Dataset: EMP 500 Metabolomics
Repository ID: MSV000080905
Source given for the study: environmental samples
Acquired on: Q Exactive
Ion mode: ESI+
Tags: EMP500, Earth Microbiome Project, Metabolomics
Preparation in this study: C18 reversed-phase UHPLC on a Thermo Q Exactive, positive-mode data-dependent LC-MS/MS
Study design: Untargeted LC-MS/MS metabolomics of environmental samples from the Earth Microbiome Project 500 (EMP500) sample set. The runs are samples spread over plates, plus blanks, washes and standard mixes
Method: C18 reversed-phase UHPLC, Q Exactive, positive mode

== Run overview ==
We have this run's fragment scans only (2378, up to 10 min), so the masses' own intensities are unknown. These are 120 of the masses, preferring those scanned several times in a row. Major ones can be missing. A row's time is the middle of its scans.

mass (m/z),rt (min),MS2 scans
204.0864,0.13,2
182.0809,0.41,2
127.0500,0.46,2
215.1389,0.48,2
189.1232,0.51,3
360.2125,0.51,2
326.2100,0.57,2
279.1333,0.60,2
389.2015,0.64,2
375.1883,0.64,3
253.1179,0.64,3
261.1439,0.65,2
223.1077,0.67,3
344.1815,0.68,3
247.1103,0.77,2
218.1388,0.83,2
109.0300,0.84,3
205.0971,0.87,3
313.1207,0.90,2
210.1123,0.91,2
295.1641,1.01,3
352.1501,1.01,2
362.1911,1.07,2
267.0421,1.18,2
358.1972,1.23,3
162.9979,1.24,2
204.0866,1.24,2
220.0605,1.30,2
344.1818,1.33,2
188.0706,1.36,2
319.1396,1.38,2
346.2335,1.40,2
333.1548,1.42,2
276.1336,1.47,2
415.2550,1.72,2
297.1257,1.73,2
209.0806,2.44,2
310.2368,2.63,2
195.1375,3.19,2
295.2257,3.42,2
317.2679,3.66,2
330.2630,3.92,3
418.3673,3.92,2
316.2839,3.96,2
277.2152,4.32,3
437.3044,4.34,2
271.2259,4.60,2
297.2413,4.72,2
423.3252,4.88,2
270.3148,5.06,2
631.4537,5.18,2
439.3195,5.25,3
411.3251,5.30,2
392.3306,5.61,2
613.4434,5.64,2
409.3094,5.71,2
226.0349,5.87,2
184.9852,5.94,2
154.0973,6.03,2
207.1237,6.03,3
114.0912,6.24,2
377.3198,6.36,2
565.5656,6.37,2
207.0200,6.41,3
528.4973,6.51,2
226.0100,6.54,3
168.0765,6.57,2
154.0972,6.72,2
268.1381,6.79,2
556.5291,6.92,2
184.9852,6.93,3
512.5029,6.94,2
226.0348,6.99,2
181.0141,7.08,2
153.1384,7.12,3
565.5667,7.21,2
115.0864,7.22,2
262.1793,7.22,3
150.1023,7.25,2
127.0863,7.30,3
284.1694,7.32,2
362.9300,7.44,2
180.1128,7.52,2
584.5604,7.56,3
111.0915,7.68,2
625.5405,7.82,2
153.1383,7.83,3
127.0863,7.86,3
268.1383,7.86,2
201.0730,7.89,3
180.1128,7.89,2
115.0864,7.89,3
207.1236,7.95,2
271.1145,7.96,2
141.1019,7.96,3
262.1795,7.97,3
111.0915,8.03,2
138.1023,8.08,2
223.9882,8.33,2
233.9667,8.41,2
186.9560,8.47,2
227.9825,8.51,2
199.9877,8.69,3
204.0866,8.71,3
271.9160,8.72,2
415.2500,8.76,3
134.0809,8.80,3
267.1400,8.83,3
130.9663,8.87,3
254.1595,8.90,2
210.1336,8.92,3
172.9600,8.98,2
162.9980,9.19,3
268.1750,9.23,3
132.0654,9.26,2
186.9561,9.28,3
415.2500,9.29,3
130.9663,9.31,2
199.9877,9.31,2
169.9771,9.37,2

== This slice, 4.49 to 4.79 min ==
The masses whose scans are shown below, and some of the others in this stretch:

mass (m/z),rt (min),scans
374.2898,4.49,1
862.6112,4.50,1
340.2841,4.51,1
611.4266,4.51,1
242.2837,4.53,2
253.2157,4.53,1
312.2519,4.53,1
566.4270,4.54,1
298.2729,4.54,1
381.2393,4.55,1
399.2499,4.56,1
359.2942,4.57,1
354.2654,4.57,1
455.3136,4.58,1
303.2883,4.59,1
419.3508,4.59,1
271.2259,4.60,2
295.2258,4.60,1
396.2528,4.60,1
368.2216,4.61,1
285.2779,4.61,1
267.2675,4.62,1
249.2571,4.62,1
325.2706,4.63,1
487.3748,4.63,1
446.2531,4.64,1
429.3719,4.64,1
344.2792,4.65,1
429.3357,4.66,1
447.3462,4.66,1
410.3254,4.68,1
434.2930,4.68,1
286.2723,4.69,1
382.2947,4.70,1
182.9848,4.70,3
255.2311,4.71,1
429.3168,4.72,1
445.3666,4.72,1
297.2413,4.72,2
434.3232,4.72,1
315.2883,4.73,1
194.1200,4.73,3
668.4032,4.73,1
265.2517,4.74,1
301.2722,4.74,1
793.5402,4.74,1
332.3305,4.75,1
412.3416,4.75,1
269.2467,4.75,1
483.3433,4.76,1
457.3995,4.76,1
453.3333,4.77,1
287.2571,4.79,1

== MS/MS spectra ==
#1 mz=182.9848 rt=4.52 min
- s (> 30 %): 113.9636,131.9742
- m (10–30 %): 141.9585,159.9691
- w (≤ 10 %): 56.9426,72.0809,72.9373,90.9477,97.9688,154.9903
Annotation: Likely inorganic or metal-containing ion. Confidence 0.80.

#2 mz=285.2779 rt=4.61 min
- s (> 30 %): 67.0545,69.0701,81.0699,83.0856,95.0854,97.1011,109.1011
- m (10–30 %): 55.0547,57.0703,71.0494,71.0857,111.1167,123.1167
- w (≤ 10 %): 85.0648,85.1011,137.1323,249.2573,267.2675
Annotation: Ion formula C18H37O2+; adduct and structure open. Confidence 1.00. Class: Fatty Acyls.
Assigned peaks: 267.2675: C18H35O+ (loss of H2O) | 137.1323: C10H17+ | 123.1167: C9H15+ | 111.1167: C8H15+ | 109.1011: C8H13+ | 97.1011: C7H13+ | 95.0854: C7H11+ | 85.1011: C6H13+ | 85.0648: C5H9O+ | 83.0856: C6H11+ | 81.0699: C6H9+ | 71.0857: C5H11+ | 71.0494: C4H7O+ | 69.0701: C5H9+ | 67.0545: C5H7+ | 57.0703: C4H9+ | 55.0547: C4H7+

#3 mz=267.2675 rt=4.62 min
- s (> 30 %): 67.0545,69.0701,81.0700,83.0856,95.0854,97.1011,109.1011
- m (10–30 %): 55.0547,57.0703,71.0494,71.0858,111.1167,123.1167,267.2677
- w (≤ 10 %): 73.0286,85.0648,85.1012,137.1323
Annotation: Tentatively the lipid FOH 18:2 (C18H34O, [M+H]+). Confidence 0.53.
Assigned peaks: 267.2677: precursor | 137.1323: C10H17+ | 123.1167: C9H15+ | 111.1167: C8H15+ | 109.1011: C8H13+ | 97.1011: C7H13+ | 95.0854: C7H11+ | 85.1012: C6H13+ | 85.0648: C5H9O+ | 83.0856: C6H11+ | 81.0700: C6H9+ | 71.0858: C5H11+ | 71.0494: C4H7O+ | 69.0701: C5H9+ | 67.0545: C5H7+ | 57.0703: C4H9+ | 55.0547: C4H7+

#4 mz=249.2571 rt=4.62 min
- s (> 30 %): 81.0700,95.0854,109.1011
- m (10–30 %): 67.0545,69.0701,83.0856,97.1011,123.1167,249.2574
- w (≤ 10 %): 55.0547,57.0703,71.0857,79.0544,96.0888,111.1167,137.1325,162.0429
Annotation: Appears at about the same time as scan 3, and the two masses fit one molecule, C18H34O, as [M+H]+ there and [M+H-H2O]+ here. That would make the ion C18H33+.
Assigned peaks: 249.2574: precursor | 137.1325: C10H17+ | 123.1167: C9H15+ | 111.1167: C8H15+ | 109.1011: C8H13+ | 97.1011: C7H13+ | 95.0854: C7H11+ | 83.0856: C6H11+ | 81.0700: C6H9+ | 69.0701: C5H9+ | 67.0545: C5H7+ | 57.0703: C4H9+ | 55.0547: C4H7+

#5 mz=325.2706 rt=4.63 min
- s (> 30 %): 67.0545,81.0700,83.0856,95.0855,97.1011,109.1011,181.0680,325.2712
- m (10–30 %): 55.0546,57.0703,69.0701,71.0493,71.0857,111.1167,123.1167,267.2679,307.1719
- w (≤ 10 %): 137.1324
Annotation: Ion C18H38NaO3+, likely [M+Na]+ of C18H38O3; structure open. This ion alone may not settle the call. Confidence 0.85.
Assigned peaks: 325.2712: precursor | 267.2679: C18H35O+ | 137.1324: C10H17+ | 123.1167: C9H15+ | 111.1167: C8H15+ | 109.1011: C8H13+ | 97.1011: C7H13+ | 95.0855: C7H11+ | 83.0856: C6H11+ | 81.0700: C6H9+ | 71.0857: C5H11+ | 71.0493: C4H7O+ | 69.0701: C5H9+ | 67.0545: C5H7+ | 57.0703: C4H9+ | 55.0546: C4H7+

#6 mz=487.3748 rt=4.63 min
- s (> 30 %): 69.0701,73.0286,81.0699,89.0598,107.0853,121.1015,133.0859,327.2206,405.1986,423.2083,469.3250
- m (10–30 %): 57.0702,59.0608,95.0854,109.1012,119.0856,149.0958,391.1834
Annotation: Fragments with one fitting formula: 121.1015 C9H13+, 119.0856 C9H11+, 109.1012 C8H13+, 107.0853 C8H11+, 95.0854 C7H11+, 89.0598 C4H9O2+, 81.0699 C6H9+, 73.0286 C3H5O2+, 69.0701 C5H9+, 59.0608 C2H7N2+, 57.0702 C4H9+. Formula: undetermined. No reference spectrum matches.

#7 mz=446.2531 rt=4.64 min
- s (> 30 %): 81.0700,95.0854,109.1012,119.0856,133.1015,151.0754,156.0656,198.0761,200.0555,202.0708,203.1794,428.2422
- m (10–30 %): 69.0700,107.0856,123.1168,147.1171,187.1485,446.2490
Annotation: C25H35NO6, [M+H]+: CC=C(C)C1C=CC2CC(C)CC(C)C2C1C(O)=C1C(=O)NC(CC(C)(O)C(=O)O)C1=O or an isomer (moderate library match). The spectrum does not separate it from CC=C(C)C1C=CC2CC(C)CC(C)C2C1C(=O)c1c(O)[nH]c(CC(C)(O)C(=O)O)c1O.
Assigned peaks: 446.2490: precursor | 428.2422: C25H34NO5+ (loss of H2O) | 203.1794: C15H23+ | 202.0708: C8H12NO5+ | 200.0555: C8H10NO5+ | 198.0761: C9H12NO4+ | 187.1485: C14H19+ | 156.0656: C7H10NO3+ | 147.1171: C11H15+ | 133.1015: C10H13+ | 123.1168: C9H15+ | 119.0856: C9H11+ | 109.1012: C8H13+ | 107.0856: C8H11+ | 95.0854: C7H11+

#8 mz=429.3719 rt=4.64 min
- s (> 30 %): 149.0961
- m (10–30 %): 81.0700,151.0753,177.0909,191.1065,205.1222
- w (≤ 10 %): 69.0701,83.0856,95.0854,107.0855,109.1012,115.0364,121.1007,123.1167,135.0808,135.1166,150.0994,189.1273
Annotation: Ion formula C29H49O2+; adduct and structure open. Confidence 0.99.
Chance of each structure for C29H48O2 [M+H]+: 32% CC(=CCCC1(C)CCc2c(C)c(O)c(C)c(C)c2O1)CCCC(C)CCCC(C)C | 4% CCC(C)=CCCC(C)CCCC(C)CCCC1(C)CCc2cc(O)c(C)c(C)c2O1 | 3% Cc1c(C)c2c(c(C)c1O)CCC(C)(CCCC(C)CCCC(C)CCC1CC1C)O2 | 61% other
Assigned peaks: 205.1222: C13H17O2+ | 191.1065: C12H15O2+ | 177.0909: C11H13O2+ | 151.0753: C9H11O2+ | 149.0961: C10H13O+ | 123.1167: C9H15+ | 109.1012: C8H13+ | 95.0854: C7H11+ | 81.0700: C6H9+ | 69.0701: C5H9+

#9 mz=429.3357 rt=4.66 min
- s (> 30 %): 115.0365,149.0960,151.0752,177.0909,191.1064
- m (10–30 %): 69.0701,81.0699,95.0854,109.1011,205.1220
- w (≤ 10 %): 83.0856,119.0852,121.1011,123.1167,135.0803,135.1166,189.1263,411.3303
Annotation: Ion formula C28H45O3+; adduct and structure open. Confidence 0.97.
Chance of each structure for C28H44O3 [M+H]+: 6% CC(C)=CCCC(C)=CCCC(C)=CCCC(C)(O)CCc1c(C)c(O)cc(C)c1O | 5% CC(C)=CCCC(C)=CCCC(C)=CCCC(C)(O)CCc1cc(O)c(C)c(C)c1O | 3% CC(=CCCC1(C)CCc2cc(O)c(C)c(C)c2O1)CCC=C(C)CCCC(C)CO (in silico) | 86% other
Assigned peaks: 205.1220: C13H17O2+ | 191.1064: C12H15O2+ | 189.1263: C13H17O+ | 177.0909: C11H13O2+ | 151.0752: C9H11O2+ | 149.0960: C10H13O+ | 135.1166: C10H15+ | 135.0803: C9H11O+ | 123.1167: C9H15+ | 121.1011: C9H13+ | 119.0852: C9H11+ | 109.1011: C8H13+ | 95.0854: C7H11+ | 83.0856: C6H11+ | 81.0699: C6H9+ | 69.0701: C5H9+

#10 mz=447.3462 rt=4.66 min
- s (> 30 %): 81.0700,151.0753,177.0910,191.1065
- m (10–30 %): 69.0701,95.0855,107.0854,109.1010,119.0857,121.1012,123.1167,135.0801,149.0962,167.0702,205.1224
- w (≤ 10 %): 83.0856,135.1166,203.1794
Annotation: [M+H]+ of C28H46O4; a weak lead is 13'-Carboxy-gamma-tocopherol, Cc1c(O)cc2c(c1C)OC(C)(CCCC(C)CCCC(C)CCCC(C)C(=O)O)CC2 or something close to it. Confidence 0.55.
Assigned peaks: 205.1224: C13H17O2+ | 203.1794: C15H23+ | 191.1065: C12H15O2+ | 177.0910: C11H13O2+ | 167.0702: C9H11O3+ | 151.0753: C9H11O2+ | 149.0962: C10H13O+ | 135.1166: C10H15+ | 135.0801: C9H11O+ | 123.1167: C9H15+ | 121.1012: C9H13+ | 119.0857: C9H11+ | 109.1010: C8H13+ | 107.0854: C8H11+ | 95.0855: C7H11+ | 83.0856: C6H11+ | 81.0700: C6H9+ | 69.0701: C5H9+

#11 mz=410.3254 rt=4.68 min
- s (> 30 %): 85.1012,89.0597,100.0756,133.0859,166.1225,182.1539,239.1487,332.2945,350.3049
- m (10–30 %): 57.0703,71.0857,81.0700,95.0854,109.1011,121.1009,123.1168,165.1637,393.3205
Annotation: Ion formula C24H44NO4+; adduct and structure open. Confidence 0.99.
Assigned peaks: 350.3049: C22H40NO2+ (loss of C2H4O2) | 332.2945: C22H38NO+ (loss of C2H6O3) | 182.1539: C11H20NO+ | 166.1225: C10H16NO+ | 165.1637: C12H21+ | 123.1168: C9H15+ | 121.1009: C9H13+ | 109.1011: C8H13+ | 100.0756: C5H10NO+ | 95.0854: C7H11+ | 85.1012: C6H13+ | 81.0700: C6H9+ | 71.0857: C5H11+ | 57.0703: C4H9+

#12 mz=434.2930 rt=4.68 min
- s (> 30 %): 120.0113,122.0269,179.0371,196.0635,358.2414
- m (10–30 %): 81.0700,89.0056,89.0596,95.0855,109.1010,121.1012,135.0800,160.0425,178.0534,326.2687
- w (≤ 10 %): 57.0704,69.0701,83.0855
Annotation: Ion C22H44NO5S+, likely [M+H]+ of C22H43NO5S; structure open. Confidence 0.96. Class: Carboxylic acids and derivatives.
Chance of each structure for C22H43NO5S [M+H]+: 50% CCCCCCCCCCCCCCCC(=O)NC(CSCC(O)CO)C(=O)O | 9% CCCCCCCCCCCCCCCC(=O)NC(CSC(CO)CO)C(=O)O | 41% other
Assigned peaks: 358.2414: C19H36NO3S+ (loss of C3H8O2) | 326.2687: C19H36NO3+ | 196.0635: C6H14NO4S+ | 179.0371: C6H11O4S+ | 178.0534: C6H12NO3S+ | 160.0425: C6H10NO2S+ | 135.0800: C9H11O+ | 122.0269: C3H8NO2S+ | 121.1012: C9H13+ | 120.0113: C3H6NO2S+ | 109.1010: C8H13+ | 95.0855: C7H11+ | 89.0056: C3H5OS+ | 83.0855: C6H11+ | 81.0700: C6H9+ | 69.0701: C5H9+ | 57.0704: C4H9+

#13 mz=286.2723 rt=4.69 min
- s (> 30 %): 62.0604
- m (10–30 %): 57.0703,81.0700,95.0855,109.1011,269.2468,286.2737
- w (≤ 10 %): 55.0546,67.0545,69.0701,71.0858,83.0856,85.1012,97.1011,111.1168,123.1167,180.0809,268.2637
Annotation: NAE 15:0, C17H35NO2, [M+H]+; N-acylethanolamine by its class-specific fragments.
Assigned peaks: 286.2737: precursor | 269.2468: C17H33O2+ (loss of NH3) | 268.2637: C17H34NO+ (loss of H2O) | 111.1168: C8H15+ | 109.1011: C8H13+ | 97.1011: C7H13+ | 95.0855: C7H11+ | 83.0856: C6H11+ | 81.0700: C6H9+ | 71.0858: C5H11+ | 69.0701: C5H9+ | 67.0545: C5H7+ | 62.0604: C2H8NO+ | 57.0703: C4H9+

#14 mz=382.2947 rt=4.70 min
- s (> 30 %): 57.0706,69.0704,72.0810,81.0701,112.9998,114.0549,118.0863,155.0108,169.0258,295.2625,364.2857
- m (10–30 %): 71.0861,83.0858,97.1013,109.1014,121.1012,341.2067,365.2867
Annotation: Ion formula C22H40NO4+; adduct and structure open. Confidence 0.96.
Assigned peaks: 364.2857: C22H38NO3+ (loss of H2O) | 295.2625: C19H35O2+ (loss of C3H5NO2) | 121.1012: C9H13+ | 118.0863: C5H12NO2+ | 114.0549: C5H8NO2+ | 109.1014: C8H13+ | 97.1013: C7H13+ | 83.0858: C6H11+ | 81.0701: C6H9+ | 72.0810: C4H10N+ | 71.0861: C5H11+ | 69.0704: C5H9+ | 57.0706: C4H9+

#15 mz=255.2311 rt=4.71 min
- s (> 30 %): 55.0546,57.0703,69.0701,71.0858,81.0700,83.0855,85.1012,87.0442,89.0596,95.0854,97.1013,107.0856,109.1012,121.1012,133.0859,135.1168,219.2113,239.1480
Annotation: Ion formula C16H31O2+; adduct and structure open. Confidence 1.00.
Assigned peaks: 219.2113: C16H27+ (loss of 2 H2O) | 135.1168: C10H15+ | 121.1012: C9H13+ | 109.1012: C8H13+ | 107.0856: C8H11+ | 97.1013: C7H13+ | 95.0854: C7H11+ | 87.0442: C4H7O2+ | 85.1012: C6H13+ | 83.0855: C6H11+ | 81.0700: C6H9+ | 71.0858: C5H11+ | 69.0701: C5H9+ | 57.0703: C4H9+ | 55.0546: C4H7+

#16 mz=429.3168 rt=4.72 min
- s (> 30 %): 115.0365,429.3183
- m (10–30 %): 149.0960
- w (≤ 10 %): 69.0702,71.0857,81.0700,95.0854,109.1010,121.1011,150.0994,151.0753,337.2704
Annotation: Ion C22H46NaO6+, likely [M+Na]+ of C22H46O6; structure open. Confidence 0.73.
Assigned peaks: 429.3183: precursor | 337.2704: C19H38NaO3+ (loss of C3H8O3) | 149.0960: C10H13O+ | 115.0365: C3H8NaO3+ | 81.0700: C6H9+ | 71.0857: C5H11+

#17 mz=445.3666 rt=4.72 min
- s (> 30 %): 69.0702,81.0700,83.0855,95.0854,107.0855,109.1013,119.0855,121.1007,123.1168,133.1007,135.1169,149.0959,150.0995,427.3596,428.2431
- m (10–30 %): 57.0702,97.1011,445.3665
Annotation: Ion formula C29H49O3+; adduct and structure open. Confidence 1.00.
Assigned peaks: 445.3665: precursor | 149.0959: C10H13O+ | 135.1169: C10H15+ | 133.1007: C10H13+ | 123.1168: C9H15+ | 121.1007: C9H13+ | 119.0855: C9H11+ | 109.1013: C8H13+ | 107.0855: C8H11+ | 97.1011: C7H13+ | 95.0854: C7H11+ | 83.0855: C6H11+ | 81.0700: C6H9+ | 69.0702: C5H9+ | 57.0702: C4H9+

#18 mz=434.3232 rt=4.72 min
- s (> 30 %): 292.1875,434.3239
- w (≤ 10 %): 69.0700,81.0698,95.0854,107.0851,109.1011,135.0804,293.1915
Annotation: Best ion formula, uncertain: C24H45NNaO4+. Confidence 0.75.
Assigned peaks: 434.3239: precursor | 292.1875: C15H27NNaO3+ | 135.0804: C9H11O+

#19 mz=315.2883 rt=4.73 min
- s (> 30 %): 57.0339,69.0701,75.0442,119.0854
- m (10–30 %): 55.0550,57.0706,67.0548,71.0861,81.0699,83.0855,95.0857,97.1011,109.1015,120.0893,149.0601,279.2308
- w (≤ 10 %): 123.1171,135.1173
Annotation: Likely the lipid MG O-16:1 (C19H38O3, [M+H]+). Confidence 0.71.
Assigned peaks: 135.1173: C10H15+ | 123.1171: C9H15+ | 119.0854: C9H11+ | 109.1015: C8H13+ | 97.1011: C7H13+ | 95.0857: C7H11+ | 83.0855: C6H11+ | 81.0699: C6H9+ | 75.0442: C3H7O2+ | 71.0861: C5H11+ | 69.0701: C5H9+ | 67.0548: C5H7+ | 57.0706: C4H9+ | 57.0339: C3H5O+ | 55.0550: C4H7+

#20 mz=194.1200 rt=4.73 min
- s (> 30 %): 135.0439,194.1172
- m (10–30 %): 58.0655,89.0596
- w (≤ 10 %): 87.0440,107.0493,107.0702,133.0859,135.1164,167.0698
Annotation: Ion C11H16NO2+, likely [M+H]+ of C11H15NO2; structure open. Confidence 0.82.
Chance of each structure for C11H15NO2 [M+H]+: 20% Butyl 4-aminobenzoate, CCCCOC(=O)c1ccc(N)cc1 | 4% pentyl pyridine-4-carboxylate, CCCCCOC(=O)c1ccncc1 | 76% other
Assigned peaks: 194.1172: precursor | 135.1164: C10H15+ (loss of CHNO2) | 135.0439: C8H7O2+ (loss of C3H9N) | 107.0493: C7H7O+ (loss of C4H9NO) | 87.0440: C4H7O2+ | 58.0655: C3H8N+

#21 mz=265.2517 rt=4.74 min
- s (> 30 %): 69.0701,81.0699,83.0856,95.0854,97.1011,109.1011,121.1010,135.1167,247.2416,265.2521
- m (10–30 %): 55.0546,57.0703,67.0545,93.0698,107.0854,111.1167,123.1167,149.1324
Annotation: Ion formula C18H33O+; adduct and structure open. Confidence 1.00. Class: Fatty Acyls.
Assigned peaks: 265.2521: precursor | 247.2416: C18H31+ (loss of H2O) | 149.1324: C11H17+ | 135.1167: C10H15+ | 123.1167: C9H15+ | 121.1010: C9H13+ | 111.1167: C8H15+ | 109.1011: C8H13+ | 107.0854: C8H11+ | 97.1011: C7H13+ | 95.0854: C7H11+ | 93.0698: C7H9+ | 83.0856: C6H11+ | 81.0699: C6H9+ | 69.0701: C5H9+ | 67.0545: C5H7+ | 57.0703: C4H9+ | 55.0546: C4H7+

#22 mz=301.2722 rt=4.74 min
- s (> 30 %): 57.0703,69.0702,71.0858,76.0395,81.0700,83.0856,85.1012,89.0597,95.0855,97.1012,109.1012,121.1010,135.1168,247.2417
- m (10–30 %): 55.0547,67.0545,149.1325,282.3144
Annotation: Ion C18H37O3+, likely [M+H]+ of C18H36O3; structure open. Confidence 0.97.
Assigned peaks: 247.2417: C18H31+ (loss of 3 H2O) | 149.1325: C11H17+ | 135.1168: C10H15+ | 121.1010: C9H13+ | 109.1012: C8H13+ | 97.1012: C7H13+ | 95.0855: C7H11+ | 85.1012: C6H13+ | 83.0856: C6H11+ | 81.0700: C6H9+ | 71.0858: C5H11+ | 69.0702: C5H9+ | 67.0545: C5H7+ | 57.0703: C4H9+ | 55.0547: C4H7+

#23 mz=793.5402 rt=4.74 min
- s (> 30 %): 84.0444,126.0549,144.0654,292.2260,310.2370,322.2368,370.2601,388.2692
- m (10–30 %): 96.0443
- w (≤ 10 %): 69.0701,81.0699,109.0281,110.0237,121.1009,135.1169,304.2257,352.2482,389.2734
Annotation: Fragments with one fitting formula: 144.0654 C6H10NO3+, 84.0444 C4H6NO+. Formula: undetermined. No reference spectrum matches.

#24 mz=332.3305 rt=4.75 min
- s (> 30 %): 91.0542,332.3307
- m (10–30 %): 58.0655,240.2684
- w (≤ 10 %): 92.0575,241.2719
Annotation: Likely Benzyl-dimethyl-tetradecylammonium, CCCCCCCCCCCCCC[N+](C)(C)Cc1ccccc1 or a close isomer (C23H42N, [M]+). Confidence 0.86. Class: Benzene and substituted derivatives.
Assigned peaks: 332.3307: precursor | 240.2684: C16H34N+ (loss of C7H8) | 91.0542: C7H7+ | 58.0655: C3H8N+

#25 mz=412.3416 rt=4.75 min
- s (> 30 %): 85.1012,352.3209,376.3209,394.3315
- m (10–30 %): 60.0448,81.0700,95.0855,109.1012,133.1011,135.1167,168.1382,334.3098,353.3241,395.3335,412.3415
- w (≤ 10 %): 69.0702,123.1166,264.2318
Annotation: Ion formula C24H46NO4+; adduct and structure open. Confidence 0.99.
Assigned peaks: 412.3415: precursor | 394.3315: C24H44NO3+ (loss of H2O) | 376.3209: C24H42NO2+ (loss of 2 H2O) | 352.3209: C22H42NO2+ (loss of C2H4O2) | 334.3098: C22H40NO+ (loss of C2H6O3) | 264.2318: C17H30NO+ | 168.1382: C10H18NO+ | 135.1167: C10H15+ | 133.1011: C10H13+ | 123.1166: C9H15+ | 109.1012: C8H13+ | 95.0855: C7H11+ | 85.1012: C6H13+ | 81.0700: C6H9+ | 69.0702: C5H9+ | 60.0448: C2H6NO+

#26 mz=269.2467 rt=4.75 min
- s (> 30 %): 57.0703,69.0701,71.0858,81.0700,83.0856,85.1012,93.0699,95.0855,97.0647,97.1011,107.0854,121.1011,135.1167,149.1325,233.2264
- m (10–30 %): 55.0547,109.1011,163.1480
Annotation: Comes out with scan 13, and together they fit one molecule, C17H35NO2, as [M+H]+ there and [M+H-NH3]+ here. That would make the ion C17H33O2+.
Chance of each structure for C17H34O3 [M+H-H2O]+: 7% methyl 7-hydroxyhexadecanoate, CCCCCCCCCC(O)CCCCCC(=O)OC | 7% methyl 10-hydroxyhexadecanoate, CCCCCCC(O)CCCCCCCCC(=O)OC | 6% methyl 8-hydroxyhexadecanoate, CCCCCCCCC(O)CCCCCCC(=O)OC | 5% methyl 6-hydroxyhexadecanoate, CCCCCCCCCCC(O)CCCCC(=O)OC | 3% methyl 9-hydroxyhexadecanoate, CCCCCCCC(O)CCCCCCCC(=O)OC | 72% other
Assigned peaks: 233.2264: C17H29+ (loss of 2 H2O) | 135.1167: C10H15+ | 121.1011: C9H13+ | 109.1011: C8H13+ | 107.0854: C8H11+ | 97.1011: C7H13+ | 97.0647: C6H9O+ | 95.0855: C7H11+ | 93.0699: C7H9+ | 85.1012: C6H13+ | 83.0856: C6H11+ | 81.0700: C6H9+ | 71.0858: C5H11+ | 69.0701: C5H9+ | 57.0703: C4H9+ | 55.0547: C4H7+

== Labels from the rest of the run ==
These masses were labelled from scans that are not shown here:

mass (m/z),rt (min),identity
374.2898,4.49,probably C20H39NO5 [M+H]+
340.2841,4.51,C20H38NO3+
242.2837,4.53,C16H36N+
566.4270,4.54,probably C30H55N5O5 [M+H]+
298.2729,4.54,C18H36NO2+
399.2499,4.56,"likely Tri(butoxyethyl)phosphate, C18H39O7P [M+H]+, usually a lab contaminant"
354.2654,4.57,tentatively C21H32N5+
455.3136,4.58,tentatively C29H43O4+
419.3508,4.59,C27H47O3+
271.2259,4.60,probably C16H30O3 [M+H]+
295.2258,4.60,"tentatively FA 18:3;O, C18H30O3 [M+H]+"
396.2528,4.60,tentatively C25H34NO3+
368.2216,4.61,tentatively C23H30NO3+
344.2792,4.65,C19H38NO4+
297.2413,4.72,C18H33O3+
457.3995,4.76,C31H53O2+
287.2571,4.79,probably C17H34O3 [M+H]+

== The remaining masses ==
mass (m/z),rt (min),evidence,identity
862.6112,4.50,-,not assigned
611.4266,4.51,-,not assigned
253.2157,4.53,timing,probably [M+H-H2O]+ of the molecule that gives 271.2259 (C16H30O3)
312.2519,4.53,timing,probably [M+NH4]+ of the molecule that gives 295.2258 (tentatively FA 18:3;O)
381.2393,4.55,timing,"probably [M+H-H2O]+ of the molecule that gives 399.2499 (likely Tri(butoxyethyl)phosphate), usually a lab contaminant"
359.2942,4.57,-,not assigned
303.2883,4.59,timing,probably [M+H]+ of the molecule that gives 325.2706 (C18H38O3)
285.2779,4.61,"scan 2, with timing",probably [M+H-H2O]+ of the molecule that gives 325.2706 (C18H38O3)
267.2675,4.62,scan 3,"tentatively FOH 18:2, C18H34O [M+H]+"
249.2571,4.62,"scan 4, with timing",probably [M+H-H2O]+ of the molecule that gives 267.2675 (tentatively FOH 18:2)
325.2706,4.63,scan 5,probably C18H38O3 [M+Na]+
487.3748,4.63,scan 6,not assigned
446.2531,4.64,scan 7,"tentatively CC=C(C)C1C=CC2CC(C)CC(C)C2C1C(O)=C1C(=O)NC(CC(C)(O)C(=O)O)C1=O or an isomer, C25H35NO6 [M+H]+"
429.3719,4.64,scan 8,C29H49O2+
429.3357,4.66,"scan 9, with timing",probably [M+H-H2O]+ of the molecule that gives 447.3462 (tentatively 13'-Carboxy-gamma-tocopherol or an isomer)
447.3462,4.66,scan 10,"tentatively 13'-Carboxy-gamma-tocopherol or an isomer, C28H46O4 [M+H]+"
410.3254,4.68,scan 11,C24H44NO4+
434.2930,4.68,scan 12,probably C22H43NO5S [M+H]+
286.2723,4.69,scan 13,"NAE 15:0, C17H35NO2 [M+H]+"
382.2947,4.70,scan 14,C22H40NO4+
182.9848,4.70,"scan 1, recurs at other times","probably an inorganic or metal-containing ion (perhaps background, or a peak's tail)"
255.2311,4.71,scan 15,C16H31O2+
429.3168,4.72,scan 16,probably C22H46O6 [M+Na]+
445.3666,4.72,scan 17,C29H49O3+
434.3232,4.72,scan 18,tentatively C24H45NNaO4+
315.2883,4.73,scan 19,"likely MG O-16:1, C19H38O3 [M+H]+"
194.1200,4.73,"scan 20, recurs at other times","probably C11H15NO2 [M+H]+ (perhaps background, or a peak's tail)"
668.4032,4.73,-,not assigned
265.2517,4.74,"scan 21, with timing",probably [M+H-2H2O]+ of the molecule that gives 301.2722 (C18H36O3)
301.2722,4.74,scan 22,probably C18H36O3 [M+H]+
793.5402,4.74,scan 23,not assigned
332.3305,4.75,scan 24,"likely Benzyl-dimethyl-tetradecylammonium or an isomer, C23H42N [M]+, usually a lab contaminant"
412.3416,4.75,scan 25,C24H46NO4+
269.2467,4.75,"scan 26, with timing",probably [M+H-NH3]+ of the molecule that gives 286.2723 (NAE 15:0)
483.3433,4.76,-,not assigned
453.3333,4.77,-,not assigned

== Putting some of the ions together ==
- At 4.56 min, 2 masses probably come from one molecule, likely Tri(butoxyethyl)phosphate (C18H39O7P), usually a lab contaminant: 399.2499 [M+H]+ and 381.2393 [M+H-H2O]+.
- At 4.60 min, 2 masses probably come from one molecule, C16H30O3: 271.2259 [M+H]+ and 253.2157 [M+H-H2O]+.
- At 4.60 min, 2 masses probably come from one molecule, tentatively FA 18:3;O (C18H30O3): 295.2258 [M+H]+ and 312.2519 [M+NH4]+.
- At 4.62 min, 2 masses probably come from one molecule, tentatively FOH 18:2 (C18H34O): 267.2675 [M+H]+ and 249.2571 [M+H-H2O]+.
- At 4.63 min, 3 masses probably come from one molecule, C18H38O3: 325.2706 [M+Na]+, 303.2883 [M+H]+ and 285.2779 [M+H-H2O]+.
- At 4.66 min, 2 masses probably come from one molecule, tentatively 13'-Carboxy-gamma-tocopherol or an isomer (C28H46O4): 447.3462 [M+H]+ and 429.3357 [M+H-H2O]+.
- At 4.69 min, 2 masses probably come from one molecule, NAE 15:0 (C17H35NO2): 286.2723 [M+H]+ and 269.2467 [M+H-NH3]+.
- At 4.74 min, 2 masses probably come from one molecule, C18H36O3: 301.2722 [M+H]+ and 265.2517 [M+H-2H2O]+.